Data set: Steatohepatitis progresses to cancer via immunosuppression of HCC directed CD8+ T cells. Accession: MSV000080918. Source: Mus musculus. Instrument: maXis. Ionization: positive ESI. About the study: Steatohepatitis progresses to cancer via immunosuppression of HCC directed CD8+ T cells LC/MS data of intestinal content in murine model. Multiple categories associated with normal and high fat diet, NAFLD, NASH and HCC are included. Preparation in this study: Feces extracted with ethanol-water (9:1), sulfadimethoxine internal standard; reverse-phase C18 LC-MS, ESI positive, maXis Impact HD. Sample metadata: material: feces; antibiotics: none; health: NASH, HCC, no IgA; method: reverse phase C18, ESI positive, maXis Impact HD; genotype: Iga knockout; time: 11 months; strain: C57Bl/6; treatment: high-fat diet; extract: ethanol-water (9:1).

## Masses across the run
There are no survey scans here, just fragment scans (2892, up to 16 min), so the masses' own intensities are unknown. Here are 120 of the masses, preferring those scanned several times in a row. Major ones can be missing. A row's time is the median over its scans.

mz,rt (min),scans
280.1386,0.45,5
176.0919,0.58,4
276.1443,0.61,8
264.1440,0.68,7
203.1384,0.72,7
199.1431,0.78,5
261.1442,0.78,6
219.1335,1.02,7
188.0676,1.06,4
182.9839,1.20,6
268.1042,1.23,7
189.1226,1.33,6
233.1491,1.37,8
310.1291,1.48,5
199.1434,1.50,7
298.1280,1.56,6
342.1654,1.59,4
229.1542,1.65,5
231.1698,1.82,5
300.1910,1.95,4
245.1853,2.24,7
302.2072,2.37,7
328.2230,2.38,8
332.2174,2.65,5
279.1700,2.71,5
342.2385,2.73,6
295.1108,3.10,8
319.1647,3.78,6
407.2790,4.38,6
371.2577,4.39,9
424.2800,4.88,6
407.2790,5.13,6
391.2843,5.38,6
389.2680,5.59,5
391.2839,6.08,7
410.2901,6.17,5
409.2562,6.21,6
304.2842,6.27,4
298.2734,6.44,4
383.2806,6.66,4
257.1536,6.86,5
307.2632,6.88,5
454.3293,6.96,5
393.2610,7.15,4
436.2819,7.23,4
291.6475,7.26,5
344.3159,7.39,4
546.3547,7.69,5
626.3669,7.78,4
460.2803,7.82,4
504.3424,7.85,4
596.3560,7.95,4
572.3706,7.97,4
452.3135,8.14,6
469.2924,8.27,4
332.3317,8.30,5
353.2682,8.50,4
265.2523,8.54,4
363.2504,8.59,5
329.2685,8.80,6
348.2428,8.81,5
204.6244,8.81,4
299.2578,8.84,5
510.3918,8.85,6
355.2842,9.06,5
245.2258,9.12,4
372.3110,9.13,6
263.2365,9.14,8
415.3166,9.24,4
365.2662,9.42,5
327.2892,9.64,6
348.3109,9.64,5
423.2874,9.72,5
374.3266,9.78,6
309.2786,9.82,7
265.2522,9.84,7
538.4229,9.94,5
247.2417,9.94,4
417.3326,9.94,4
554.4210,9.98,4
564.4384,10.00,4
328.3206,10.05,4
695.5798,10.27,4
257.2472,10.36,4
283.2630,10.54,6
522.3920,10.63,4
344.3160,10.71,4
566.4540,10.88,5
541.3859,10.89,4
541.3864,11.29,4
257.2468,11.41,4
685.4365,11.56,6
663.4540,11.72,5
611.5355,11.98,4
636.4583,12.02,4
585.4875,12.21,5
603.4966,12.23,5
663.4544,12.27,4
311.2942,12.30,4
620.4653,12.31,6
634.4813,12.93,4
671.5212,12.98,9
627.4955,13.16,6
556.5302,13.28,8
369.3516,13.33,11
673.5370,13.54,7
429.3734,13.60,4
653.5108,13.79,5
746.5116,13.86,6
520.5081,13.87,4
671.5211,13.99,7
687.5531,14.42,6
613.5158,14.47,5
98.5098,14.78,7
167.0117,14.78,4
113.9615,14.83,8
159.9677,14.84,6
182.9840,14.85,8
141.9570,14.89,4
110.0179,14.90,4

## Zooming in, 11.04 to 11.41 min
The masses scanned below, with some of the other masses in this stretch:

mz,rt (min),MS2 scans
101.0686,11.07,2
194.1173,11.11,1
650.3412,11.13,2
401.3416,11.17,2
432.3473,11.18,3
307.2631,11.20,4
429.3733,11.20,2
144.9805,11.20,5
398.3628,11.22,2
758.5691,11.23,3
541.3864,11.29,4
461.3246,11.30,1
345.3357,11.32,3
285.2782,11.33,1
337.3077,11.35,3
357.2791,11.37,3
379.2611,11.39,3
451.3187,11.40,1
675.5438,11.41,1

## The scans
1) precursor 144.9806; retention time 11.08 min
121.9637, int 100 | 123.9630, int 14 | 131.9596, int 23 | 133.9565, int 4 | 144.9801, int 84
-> Reads as inorganic or metal-containing ion. Confidence 0.80.

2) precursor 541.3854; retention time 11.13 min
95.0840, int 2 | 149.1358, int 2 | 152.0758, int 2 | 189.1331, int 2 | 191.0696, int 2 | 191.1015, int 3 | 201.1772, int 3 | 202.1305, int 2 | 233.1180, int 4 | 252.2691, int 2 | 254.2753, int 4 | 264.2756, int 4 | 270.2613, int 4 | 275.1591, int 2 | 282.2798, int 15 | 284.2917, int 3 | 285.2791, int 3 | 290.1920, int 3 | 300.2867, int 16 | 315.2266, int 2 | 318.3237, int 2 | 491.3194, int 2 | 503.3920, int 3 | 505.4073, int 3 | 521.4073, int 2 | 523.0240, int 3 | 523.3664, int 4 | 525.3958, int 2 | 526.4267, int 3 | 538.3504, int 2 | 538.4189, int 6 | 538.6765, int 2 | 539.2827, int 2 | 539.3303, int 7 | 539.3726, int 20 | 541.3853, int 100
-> Ion formula probably C34H53O5+. This scan alone may not settle the call.

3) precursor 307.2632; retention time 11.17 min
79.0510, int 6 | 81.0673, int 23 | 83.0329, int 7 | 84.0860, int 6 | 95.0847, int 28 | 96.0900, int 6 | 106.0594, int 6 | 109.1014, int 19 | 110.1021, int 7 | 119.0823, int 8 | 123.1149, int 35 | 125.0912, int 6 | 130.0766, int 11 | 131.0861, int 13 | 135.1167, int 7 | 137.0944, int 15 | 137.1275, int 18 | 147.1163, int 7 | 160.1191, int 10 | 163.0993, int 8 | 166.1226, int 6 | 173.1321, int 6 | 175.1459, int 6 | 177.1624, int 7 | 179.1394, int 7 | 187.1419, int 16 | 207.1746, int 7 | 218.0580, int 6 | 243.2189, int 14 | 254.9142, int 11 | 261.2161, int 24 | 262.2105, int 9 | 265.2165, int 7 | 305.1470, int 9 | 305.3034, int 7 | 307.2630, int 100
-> The ion is C20H35O2+.

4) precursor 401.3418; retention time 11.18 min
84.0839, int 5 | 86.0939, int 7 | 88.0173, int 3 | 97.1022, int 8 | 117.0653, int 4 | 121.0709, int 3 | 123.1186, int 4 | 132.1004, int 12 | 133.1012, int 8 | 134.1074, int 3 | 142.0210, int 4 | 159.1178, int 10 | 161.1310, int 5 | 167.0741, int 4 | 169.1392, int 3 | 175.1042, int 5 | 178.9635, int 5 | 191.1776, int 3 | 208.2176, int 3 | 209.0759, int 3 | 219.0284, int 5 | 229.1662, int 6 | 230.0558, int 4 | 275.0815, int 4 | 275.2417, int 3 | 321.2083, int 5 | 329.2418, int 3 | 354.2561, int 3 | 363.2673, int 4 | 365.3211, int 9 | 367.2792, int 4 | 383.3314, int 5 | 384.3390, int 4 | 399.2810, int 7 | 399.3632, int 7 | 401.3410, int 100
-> The ion is C27H45O2+. This scan alone may not settle the call.

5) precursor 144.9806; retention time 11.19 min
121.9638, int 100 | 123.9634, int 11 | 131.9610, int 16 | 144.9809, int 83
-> Reads as inorganic or metal-containing ion. Confidence 0.80.

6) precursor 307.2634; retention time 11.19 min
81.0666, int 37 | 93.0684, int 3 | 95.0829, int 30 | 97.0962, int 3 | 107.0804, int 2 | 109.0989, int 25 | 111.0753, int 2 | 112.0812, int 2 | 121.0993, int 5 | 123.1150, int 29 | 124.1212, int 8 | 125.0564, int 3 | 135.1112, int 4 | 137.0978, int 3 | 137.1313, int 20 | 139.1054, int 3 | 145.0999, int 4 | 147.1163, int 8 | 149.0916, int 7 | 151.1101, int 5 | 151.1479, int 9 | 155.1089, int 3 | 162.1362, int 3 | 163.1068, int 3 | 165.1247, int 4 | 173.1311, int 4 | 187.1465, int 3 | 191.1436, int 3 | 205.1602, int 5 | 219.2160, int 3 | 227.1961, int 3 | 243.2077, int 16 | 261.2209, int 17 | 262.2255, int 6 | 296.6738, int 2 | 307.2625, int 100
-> The ion is C20H35O2+. This scan alone may not settle the call. Some main peaks are unassigned, so the spectrum may be mixed.

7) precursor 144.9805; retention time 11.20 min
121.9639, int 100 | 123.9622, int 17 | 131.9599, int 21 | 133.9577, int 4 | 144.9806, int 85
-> Reads as inorganic or metal-containing ion. Confidence 0.80.

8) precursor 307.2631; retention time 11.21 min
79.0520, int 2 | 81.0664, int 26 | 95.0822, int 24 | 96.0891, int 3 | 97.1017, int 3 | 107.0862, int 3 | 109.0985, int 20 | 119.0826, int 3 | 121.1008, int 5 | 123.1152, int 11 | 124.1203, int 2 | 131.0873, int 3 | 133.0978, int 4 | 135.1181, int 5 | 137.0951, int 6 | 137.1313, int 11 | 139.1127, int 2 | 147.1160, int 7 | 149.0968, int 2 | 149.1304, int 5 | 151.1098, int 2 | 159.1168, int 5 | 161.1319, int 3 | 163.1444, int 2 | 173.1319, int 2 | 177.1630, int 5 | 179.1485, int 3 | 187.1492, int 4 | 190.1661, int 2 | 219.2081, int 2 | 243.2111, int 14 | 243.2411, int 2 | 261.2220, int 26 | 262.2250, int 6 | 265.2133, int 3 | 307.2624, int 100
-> The ion is C20H35O2+. This scan alone may not settle the call.

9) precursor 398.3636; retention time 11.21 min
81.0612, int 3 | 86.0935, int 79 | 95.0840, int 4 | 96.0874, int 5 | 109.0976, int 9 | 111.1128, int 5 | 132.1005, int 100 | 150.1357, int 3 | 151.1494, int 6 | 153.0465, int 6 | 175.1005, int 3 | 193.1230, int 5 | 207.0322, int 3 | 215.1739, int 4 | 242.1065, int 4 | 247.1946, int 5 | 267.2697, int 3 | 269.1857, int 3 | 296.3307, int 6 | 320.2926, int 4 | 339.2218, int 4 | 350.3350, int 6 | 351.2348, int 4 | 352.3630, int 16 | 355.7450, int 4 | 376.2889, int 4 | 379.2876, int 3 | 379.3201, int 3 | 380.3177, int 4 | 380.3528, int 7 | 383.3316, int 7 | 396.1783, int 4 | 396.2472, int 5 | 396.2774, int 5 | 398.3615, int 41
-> [M+H]+ of C24H47NO3; a weak lead is 4-methyl-2-(octadecanoylamino)pentanoic acid, CCCCCCCCCCCCCCCCCC(=O)NC(CC(C)C)C(=O)O or something close to it. This scan alone may not settle the call. Confidence 0.53.
Peaks:
  398.3615: C24H48NO3+ precursor
  320.2926: C21H38NO+
  296.3307: C20H42N+
  132.1005: C6H14NO2+
Ranked candidates for C24H47NO3 [M+H]+:
  4-methyl-2-(octadecanoylamino)pentanoic acid, CCCCCCCCCCCCCCCCCC(=O)NC(CC(C)C)C(=O)O, p=29%
  2-(octadecanoylamino)hexanoic acid, CCCCCCCCCCCCCCCCCC(=O)NC(CCCC)C(=O)O, p=9%
  not listed, p=62%

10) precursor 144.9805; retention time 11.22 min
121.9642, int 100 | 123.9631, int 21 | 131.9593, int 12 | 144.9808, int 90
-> Reads as inorganic or metal-containing ion. Confidence 0.80.

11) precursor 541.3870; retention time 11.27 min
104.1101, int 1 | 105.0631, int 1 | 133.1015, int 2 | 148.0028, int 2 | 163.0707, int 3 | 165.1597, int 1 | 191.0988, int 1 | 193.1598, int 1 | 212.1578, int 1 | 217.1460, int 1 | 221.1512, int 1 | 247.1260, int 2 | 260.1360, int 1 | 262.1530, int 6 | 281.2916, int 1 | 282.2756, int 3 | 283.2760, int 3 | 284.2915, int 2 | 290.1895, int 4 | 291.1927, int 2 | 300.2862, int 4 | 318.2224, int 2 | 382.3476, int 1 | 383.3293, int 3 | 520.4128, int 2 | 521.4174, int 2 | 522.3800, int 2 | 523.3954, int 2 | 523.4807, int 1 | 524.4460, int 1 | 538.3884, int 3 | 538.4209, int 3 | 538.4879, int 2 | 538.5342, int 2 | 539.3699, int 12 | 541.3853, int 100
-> Ion formula probably C34H53O5+. This scan alone may not settle the call.

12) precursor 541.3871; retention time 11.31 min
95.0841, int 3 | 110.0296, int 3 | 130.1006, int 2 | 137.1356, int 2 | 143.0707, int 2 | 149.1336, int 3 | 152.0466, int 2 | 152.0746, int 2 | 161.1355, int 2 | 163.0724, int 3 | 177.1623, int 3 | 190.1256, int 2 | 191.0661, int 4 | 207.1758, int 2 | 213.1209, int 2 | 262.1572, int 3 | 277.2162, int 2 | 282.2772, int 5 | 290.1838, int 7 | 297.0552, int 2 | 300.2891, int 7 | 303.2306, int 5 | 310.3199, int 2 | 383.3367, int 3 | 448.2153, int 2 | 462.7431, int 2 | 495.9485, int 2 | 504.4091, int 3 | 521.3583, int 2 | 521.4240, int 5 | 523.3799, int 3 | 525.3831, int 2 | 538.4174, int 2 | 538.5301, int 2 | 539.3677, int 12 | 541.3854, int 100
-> Ion formula probably C34H53O5+. This scan alone may not settle the call.

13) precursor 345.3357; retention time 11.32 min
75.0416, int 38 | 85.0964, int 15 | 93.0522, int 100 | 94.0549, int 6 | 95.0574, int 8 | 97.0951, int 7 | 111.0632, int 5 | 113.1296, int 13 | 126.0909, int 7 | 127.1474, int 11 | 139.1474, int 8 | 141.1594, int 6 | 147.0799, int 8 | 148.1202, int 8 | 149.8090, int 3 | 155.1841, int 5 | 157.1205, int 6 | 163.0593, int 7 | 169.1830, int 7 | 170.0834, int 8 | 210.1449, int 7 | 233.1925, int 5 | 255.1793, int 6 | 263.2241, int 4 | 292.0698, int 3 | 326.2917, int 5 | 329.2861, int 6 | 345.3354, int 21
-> Ion formula probably C21H45O3+. Some main peaks are unassigned, so the spectrum may be mixed.

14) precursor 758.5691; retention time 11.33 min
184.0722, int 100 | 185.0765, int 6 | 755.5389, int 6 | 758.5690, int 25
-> A weak lead: PC 34:2, C42H80NO8P, [M+H]+. Confidence 0.54.
Peaks:
  758.5690: C42H81NO8P+ precursor
  184.0722: C5H15NO4P+

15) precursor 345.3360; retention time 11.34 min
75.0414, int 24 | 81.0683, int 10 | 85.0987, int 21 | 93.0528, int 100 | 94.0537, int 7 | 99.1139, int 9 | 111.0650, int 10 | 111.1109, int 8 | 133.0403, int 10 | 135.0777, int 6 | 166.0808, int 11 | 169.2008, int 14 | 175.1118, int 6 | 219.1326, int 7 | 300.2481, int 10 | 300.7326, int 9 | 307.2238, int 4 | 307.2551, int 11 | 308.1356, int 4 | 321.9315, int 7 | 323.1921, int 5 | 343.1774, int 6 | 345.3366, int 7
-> Ion formula probably C21H45O3+. Some main peaks are unassigned, so the spectrum may be mixed.

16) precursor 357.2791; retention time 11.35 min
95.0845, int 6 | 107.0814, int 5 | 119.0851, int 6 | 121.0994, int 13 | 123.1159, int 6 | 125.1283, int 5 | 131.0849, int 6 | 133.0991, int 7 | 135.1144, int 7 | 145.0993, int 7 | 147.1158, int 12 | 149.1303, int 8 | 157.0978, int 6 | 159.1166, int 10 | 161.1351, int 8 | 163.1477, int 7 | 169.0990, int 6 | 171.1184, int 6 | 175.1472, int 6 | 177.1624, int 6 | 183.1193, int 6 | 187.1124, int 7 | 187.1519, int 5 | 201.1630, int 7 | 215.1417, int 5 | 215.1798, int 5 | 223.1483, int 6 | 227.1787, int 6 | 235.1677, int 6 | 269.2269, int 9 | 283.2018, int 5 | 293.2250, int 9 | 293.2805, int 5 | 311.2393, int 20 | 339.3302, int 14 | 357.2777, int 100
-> The ion is C24H37O2+.

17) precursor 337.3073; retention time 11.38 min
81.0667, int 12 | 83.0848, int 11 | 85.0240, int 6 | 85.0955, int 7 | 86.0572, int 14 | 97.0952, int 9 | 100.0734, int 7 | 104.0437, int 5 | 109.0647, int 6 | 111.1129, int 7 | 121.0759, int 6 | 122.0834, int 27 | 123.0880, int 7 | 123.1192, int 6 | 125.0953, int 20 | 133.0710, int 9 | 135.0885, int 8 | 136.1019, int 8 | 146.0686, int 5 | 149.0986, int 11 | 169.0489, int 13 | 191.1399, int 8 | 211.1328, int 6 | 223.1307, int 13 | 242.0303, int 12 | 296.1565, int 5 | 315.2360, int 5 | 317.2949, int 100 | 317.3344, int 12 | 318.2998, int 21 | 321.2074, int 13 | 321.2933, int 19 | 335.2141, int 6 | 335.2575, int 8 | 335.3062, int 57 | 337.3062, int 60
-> Fragments with one fitting formula: 125.0953 C8H13O+, 121.0759 C7H9N2+, 109.0647 C7H9O+, 83.0848 C6H11+. Formula: undetermined. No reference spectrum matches.

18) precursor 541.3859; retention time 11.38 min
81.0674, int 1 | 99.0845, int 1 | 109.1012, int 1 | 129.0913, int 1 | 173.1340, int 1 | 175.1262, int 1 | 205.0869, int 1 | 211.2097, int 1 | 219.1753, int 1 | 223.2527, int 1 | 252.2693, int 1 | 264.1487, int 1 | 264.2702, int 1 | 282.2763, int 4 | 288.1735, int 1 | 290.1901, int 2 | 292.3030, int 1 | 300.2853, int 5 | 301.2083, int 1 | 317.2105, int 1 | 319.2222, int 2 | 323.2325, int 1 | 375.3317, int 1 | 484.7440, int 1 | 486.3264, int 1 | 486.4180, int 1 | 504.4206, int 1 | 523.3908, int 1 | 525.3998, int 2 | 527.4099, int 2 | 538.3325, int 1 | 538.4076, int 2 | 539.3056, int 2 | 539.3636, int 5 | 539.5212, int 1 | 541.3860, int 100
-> Ion formula probably C34H53O5+. This scan alone may not settle the call.

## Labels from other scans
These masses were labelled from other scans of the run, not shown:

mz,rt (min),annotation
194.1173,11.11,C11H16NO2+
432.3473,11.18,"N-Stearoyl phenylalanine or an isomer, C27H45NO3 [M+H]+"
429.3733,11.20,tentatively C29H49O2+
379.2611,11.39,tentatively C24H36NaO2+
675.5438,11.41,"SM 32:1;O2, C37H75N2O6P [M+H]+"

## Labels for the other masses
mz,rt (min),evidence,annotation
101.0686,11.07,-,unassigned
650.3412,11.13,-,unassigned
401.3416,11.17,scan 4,probably C27H45O2+
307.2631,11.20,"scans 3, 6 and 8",probably C20H35O2+
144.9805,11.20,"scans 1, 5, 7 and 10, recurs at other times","probably an inorganic or metal-containing ion (perhaps background, or a peak's tail)"
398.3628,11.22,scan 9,"tentatively 4-methyl-2-(octadecanoylamino)pentanoic acid or an isomer, C24H47NO3 [M+H]+"
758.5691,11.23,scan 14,"tentatively PC 34:2, C42H80NO8P [M+H]+"
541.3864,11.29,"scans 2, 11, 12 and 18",tentatively C34H53O5+
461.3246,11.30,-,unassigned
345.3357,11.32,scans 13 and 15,tentatively C21H45O3+ (the spectrum may be mixed)
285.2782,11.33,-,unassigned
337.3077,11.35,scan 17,unassigned
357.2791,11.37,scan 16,probably C24H37O2+
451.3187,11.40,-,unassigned